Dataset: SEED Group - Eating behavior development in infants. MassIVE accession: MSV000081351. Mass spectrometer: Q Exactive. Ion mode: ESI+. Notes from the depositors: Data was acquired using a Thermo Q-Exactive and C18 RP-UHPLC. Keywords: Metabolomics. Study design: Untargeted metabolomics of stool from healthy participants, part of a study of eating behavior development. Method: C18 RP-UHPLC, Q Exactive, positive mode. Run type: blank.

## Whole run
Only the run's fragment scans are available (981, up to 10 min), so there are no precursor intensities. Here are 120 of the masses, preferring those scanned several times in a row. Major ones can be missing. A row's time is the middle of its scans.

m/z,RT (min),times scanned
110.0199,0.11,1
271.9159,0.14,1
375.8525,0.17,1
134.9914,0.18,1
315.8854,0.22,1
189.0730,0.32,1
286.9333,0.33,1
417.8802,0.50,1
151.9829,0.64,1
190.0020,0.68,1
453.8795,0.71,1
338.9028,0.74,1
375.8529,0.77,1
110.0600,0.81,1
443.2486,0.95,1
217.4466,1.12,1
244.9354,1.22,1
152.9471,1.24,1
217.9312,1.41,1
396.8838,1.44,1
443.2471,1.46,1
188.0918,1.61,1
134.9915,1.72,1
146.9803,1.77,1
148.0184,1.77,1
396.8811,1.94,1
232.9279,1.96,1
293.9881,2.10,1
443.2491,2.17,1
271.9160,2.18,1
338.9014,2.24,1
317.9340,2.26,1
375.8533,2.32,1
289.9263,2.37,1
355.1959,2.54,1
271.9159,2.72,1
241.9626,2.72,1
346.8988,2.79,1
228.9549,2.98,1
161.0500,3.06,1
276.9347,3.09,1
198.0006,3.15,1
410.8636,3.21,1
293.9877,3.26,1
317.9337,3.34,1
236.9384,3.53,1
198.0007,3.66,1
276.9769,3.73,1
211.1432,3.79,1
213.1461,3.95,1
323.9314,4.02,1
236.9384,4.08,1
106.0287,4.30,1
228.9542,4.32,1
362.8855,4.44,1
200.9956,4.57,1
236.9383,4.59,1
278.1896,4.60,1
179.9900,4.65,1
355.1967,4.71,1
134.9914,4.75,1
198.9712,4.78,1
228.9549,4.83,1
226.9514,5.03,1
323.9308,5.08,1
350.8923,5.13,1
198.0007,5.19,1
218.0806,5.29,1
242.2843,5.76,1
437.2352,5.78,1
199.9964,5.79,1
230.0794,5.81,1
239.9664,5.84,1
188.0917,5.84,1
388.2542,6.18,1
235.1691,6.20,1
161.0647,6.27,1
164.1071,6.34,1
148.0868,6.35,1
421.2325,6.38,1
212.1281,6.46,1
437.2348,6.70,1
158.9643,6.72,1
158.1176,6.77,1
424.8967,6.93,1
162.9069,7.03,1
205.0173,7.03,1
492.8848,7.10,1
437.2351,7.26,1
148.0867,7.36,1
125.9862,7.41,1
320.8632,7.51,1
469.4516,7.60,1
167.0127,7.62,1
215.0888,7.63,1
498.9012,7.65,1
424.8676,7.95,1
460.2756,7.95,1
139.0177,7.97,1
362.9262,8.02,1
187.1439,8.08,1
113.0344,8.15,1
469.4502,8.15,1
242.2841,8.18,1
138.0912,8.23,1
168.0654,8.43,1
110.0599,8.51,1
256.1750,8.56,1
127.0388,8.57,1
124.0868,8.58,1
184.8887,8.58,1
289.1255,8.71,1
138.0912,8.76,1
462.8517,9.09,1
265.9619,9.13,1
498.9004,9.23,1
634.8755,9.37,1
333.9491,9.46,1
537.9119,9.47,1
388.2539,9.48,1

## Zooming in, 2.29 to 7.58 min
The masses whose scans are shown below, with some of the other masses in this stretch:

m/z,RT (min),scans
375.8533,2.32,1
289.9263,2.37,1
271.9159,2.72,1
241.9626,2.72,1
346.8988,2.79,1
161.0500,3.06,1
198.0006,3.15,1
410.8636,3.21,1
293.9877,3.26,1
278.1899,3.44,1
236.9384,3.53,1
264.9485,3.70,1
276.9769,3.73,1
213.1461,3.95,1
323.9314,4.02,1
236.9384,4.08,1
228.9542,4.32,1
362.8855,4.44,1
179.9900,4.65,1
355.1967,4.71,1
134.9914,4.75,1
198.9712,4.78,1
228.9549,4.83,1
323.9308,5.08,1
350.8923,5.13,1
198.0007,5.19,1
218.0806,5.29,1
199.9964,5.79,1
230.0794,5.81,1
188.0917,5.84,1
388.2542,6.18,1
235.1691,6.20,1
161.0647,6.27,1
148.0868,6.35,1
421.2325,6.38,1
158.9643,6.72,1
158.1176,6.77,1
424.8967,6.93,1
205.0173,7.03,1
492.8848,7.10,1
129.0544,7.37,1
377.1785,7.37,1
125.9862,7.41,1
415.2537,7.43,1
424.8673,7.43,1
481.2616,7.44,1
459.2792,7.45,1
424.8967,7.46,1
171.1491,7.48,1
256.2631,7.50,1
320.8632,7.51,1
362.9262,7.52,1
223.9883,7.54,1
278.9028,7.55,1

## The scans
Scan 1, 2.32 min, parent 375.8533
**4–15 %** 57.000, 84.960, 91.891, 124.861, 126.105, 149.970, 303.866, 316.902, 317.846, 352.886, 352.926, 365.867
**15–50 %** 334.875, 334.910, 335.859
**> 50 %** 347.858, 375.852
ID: Likely inorganic or metal-containing ion. (p = 0.80)

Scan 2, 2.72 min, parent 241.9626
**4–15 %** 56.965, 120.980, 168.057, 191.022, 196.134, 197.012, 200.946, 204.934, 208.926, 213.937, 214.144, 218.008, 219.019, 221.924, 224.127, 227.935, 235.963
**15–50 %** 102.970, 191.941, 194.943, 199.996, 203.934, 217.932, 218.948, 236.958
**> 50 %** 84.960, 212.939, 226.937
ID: Likely inorganic or metal-containing ion. (p = 0.80)

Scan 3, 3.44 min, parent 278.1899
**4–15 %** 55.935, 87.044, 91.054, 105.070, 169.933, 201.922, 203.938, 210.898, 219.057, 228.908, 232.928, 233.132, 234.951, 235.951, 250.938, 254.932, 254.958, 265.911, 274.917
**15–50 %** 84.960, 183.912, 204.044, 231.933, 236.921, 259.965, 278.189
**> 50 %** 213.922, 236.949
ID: Mass differences fit C2H7N to 233.132. By mass alone: 105.070 C8H9+, 87.044 C4H7O2+.

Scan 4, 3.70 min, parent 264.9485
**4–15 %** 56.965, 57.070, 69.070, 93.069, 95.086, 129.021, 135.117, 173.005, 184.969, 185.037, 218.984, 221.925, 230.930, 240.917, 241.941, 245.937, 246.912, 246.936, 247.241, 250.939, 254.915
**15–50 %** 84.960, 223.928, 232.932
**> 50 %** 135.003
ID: Likely inorganic or metal-containing ion. (p = 0.65)

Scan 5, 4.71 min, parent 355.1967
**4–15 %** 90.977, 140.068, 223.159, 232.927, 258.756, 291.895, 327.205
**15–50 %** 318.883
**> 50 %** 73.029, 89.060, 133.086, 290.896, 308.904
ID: C15H31O9+; most likely C15H30O9 as [M+H]+. No structure assigned. (p = 0.73).
Ranked candidates for C15H30O9 [M+H]+: O=C(O)CCOCCOCCOCCOCCOCCOCCO (0.27); O=COCCOCCOCCOCCOCCOCCOCCO (in silico) (0.12); other (0.61)
Assigned peaks: 73.029: C3H5O2+; 89.060: C4H9O2+; 133.086: C6H13O3+

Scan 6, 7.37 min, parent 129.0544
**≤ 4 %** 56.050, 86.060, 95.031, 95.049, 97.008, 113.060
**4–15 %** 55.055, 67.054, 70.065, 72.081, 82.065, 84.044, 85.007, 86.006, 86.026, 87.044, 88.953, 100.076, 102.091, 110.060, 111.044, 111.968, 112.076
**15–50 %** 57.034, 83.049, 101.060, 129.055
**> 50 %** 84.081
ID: Mass differences fit CO to 101.060, CH2O2 to 83.049. By mass alone: 101.060 C5H9O2+, 84.044 C4H6NO+, 83.049 C5H7O+, 57.034 C3H5O+, 55.055 C4H7+.

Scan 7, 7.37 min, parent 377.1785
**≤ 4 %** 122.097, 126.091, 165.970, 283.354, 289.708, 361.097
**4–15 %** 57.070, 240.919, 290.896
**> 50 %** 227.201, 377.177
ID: Ion formula probably C15H30NaO9+. Another ion of the same compound would help confirm this. (p = 0.80).
Assigned peaks: 57.070: C4H9+; 377.177: C15H30NaO9+ (precursor)

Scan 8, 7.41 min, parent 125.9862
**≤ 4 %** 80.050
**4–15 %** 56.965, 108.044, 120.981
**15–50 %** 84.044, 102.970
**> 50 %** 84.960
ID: Likely calcium adduct ion: CaC3H4NO2+. (p = 0.65)

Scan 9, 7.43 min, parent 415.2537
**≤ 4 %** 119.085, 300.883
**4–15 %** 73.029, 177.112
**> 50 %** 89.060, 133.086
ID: [M+H]+ of C18H38O10; best candidate, uncertain: Nonaethylene glycol, OCCOCCOCCOCCOCCOCCOCCOCCOCCO. (p = 0.53).
Ranked candidates for C18H38O10 [M+H]+: Nonaethylene glycol, OCCOCCOCCOCCOCCOCCOCCOCCOCCO (0.53); other (0.47)
Assigned peaks: 73.029: C3H5O2+; 89.060: C4H9O2+; 133.086: C6H13O3+; 177.112: C8H17O4+

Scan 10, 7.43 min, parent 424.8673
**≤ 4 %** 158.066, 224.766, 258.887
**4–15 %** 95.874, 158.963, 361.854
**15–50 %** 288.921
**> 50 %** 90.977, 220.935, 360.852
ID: Likely inorganic or metal-containing ion. (p = 0.80)

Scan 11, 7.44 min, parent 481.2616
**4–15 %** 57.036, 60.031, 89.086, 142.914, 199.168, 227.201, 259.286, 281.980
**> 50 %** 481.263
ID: Ion formula probably C20H42NaO11+. Another ion of the same compound would help confirm this.

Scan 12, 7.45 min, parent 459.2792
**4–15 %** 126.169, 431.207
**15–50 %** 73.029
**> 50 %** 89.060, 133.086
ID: Likely decaethylene glycol, OCCOCCOCCOCCOCCOCCOCCOCCOCCOCCO (C20H42O11, [M+H]+). (p = 0.89).
Ranked candidates for C20H42O11 [M+H]+: decaethylene glycol, OCCOCCOCCOCCOCCOCCOCCOCCOCCOCCO (0.89); other (0.11)
Assigned peaks: 73.029: C3H5O2+; 89.060: C4H9O2+ (*CCOCCO); 133.086: C6H13O3+ (*CCOCCOCCO)

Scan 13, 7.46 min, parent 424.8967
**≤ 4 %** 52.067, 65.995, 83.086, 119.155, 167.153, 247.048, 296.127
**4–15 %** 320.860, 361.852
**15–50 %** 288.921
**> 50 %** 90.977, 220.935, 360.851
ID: Likely inorganic or metal-containing ion. (p = 0.80)

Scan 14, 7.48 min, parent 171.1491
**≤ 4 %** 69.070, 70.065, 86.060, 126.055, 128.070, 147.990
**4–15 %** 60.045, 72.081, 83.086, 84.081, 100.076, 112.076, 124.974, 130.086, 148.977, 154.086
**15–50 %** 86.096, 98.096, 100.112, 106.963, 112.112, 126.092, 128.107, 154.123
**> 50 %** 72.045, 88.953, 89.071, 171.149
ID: C9H19N2O+; most likely C9H18N2O as [M+H]+. No structure assigned. (p = 0.89).
Assigned peaks: 60.045: C2H6NO+; 69.070: C5H9+; 70.065: C4H8N+; 72.045: C3H6NO+ (C6H13N lost); 72.081: C4H10N+ (C5H9NO lost); 83.086: C6H11+ (C3H8N2O lost); 84.081: C5H10N+ (C4H9NO lost); 86.060: C4H8NO+ (C5H11N lost); 86.096: C5H12N+ (C4H7NO lost); 89.071: C3H9N2O+ (C6H10 lost); 98.096: C6H12N+ (C3H7NO lost); 100.076: C5H10NO+ (C4H9N lost); 100.112: C6H14N+ (C3H5NO lost); 112.076: C6H10NO+ (C3H9N lost); 112.112: C7H14N+ (C2H5NO lost); 126.092: C7H12NO+ (C2H7N lost); 128.107: C7H14NO+ (C2H5N lost); 154.123: C9H16NO+ (NH3 lost); 171.149: C9H19N2O+ (precursor)

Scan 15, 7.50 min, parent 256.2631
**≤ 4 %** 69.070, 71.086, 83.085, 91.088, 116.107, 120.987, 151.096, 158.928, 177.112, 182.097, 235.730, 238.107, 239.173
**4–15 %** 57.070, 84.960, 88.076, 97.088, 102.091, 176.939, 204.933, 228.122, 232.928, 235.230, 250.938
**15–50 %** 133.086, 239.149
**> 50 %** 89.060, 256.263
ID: Composition C16H34NO+; not identified further. This scan alone may not settle the call. Much of the strong signal is not assigned to this ion.

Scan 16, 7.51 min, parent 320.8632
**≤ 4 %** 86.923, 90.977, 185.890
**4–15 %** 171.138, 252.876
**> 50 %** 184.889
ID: Likely inorganic or metal-containing ion. (p = 0.80)

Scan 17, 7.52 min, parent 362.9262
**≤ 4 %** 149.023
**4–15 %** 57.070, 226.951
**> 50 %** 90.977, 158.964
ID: Likely salt cluster ion. (p = 0.94)

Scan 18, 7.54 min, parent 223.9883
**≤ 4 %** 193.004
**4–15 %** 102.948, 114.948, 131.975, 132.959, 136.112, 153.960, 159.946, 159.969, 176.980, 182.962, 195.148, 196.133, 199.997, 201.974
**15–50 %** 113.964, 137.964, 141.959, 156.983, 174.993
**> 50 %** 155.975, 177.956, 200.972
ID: Likely inorganic or metal-containing ion. (p = 0.80)

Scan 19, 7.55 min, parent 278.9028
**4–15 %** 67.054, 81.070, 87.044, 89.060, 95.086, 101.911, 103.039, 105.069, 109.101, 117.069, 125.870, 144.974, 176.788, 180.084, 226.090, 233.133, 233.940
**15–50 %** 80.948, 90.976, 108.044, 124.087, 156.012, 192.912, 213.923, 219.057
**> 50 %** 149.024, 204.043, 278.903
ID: Likely inorganic or metal-containing ion. This scan alone may not settle the call. (p = 0.77)

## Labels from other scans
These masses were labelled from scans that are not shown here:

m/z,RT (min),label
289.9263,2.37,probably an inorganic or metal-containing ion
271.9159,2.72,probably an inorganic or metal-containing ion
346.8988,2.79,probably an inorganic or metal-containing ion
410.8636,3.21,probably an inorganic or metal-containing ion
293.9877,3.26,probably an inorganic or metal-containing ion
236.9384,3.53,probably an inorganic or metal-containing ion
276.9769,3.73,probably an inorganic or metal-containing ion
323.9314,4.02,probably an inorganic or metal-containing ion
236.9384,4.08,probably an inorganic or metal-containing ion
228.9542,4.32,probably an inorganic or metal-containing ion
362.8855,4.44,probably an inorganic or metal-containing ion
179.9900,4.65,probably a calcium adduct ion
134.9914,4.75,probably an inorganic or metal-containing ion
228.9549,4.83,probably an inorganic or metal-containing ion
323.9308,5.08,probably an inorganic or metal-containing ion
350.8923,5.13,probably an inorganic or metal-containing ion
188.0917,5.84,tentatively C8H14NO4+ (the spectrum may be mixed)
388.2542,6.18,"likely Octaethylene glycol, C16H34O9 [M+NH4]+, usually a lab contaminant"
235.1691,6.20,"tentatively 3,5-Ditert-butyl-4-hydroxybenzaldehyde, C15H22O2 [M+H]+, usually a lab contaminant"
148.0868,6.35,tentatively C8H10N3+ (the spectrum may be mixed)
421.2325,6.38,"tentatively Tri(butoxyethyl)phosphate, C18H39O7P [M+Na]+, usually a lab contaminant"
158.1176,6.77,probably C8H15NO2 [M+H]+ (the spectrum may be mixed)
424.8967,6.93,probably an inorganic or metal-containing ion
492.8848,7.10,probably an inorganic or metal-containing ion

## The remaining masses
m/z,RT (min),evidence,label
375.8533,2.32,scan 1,probably an inorganic or metal-containing ion
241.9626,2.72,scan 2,probably an inorganic or metal-containing ion
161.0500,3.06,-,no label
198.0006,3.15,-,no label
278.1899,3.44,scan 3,no label
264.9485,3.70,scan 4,probably an inorganic or metal-containing ion
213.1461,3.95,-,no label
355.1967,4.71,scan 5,probably C15H30O9 [M+H]+
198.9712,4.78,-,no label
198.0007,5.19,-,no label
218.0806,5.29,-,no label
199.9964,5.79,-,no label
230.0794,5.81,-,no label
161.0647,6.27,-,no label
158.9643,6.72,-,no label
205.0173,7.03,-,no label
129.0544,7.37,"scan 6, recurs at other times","no label (perhaps background, or a peak's tail)"
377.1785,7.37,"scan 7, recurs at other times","tentatively C15H30NaO9+ (perhaps background, or a peak's tail)"
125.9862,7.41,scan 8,probably a calcium adduct ion
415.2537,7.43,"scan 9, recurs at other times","tentatively Nonaethylene glycol, C18H38O10 [M+H]+, usually a lab contaminant (perhaps background, or a peak's tail)"
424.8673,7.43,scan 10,probably an inorganic or metal-containing ion
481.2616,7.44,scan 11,tentatively C20H42NaO11+
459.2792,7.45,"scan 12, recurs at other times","likely decaethylene glycol, C20H42O11 [M+H]+, usually a lab contaminant (perhaps background, or a peak's tail)"
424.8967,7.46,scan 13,probably an inorganic or metal-containing ion
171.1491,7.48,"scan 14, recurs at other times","probably C9H18N2O [M+H]+ (perhaps background, or a peak's tail)"
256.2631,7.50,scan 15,probably C16H34NO+ (the spectrum may be mixed)
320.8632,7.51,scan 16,probably an inorganic or metal-containing ion
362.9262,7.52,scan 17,probably a salt cluster ion
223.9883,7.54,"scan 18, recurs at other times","probably an inorganic or metal-containing ion (perhaps background, or a peak's tail)"
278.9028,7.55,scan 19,probably an inorganic or metal-containing ion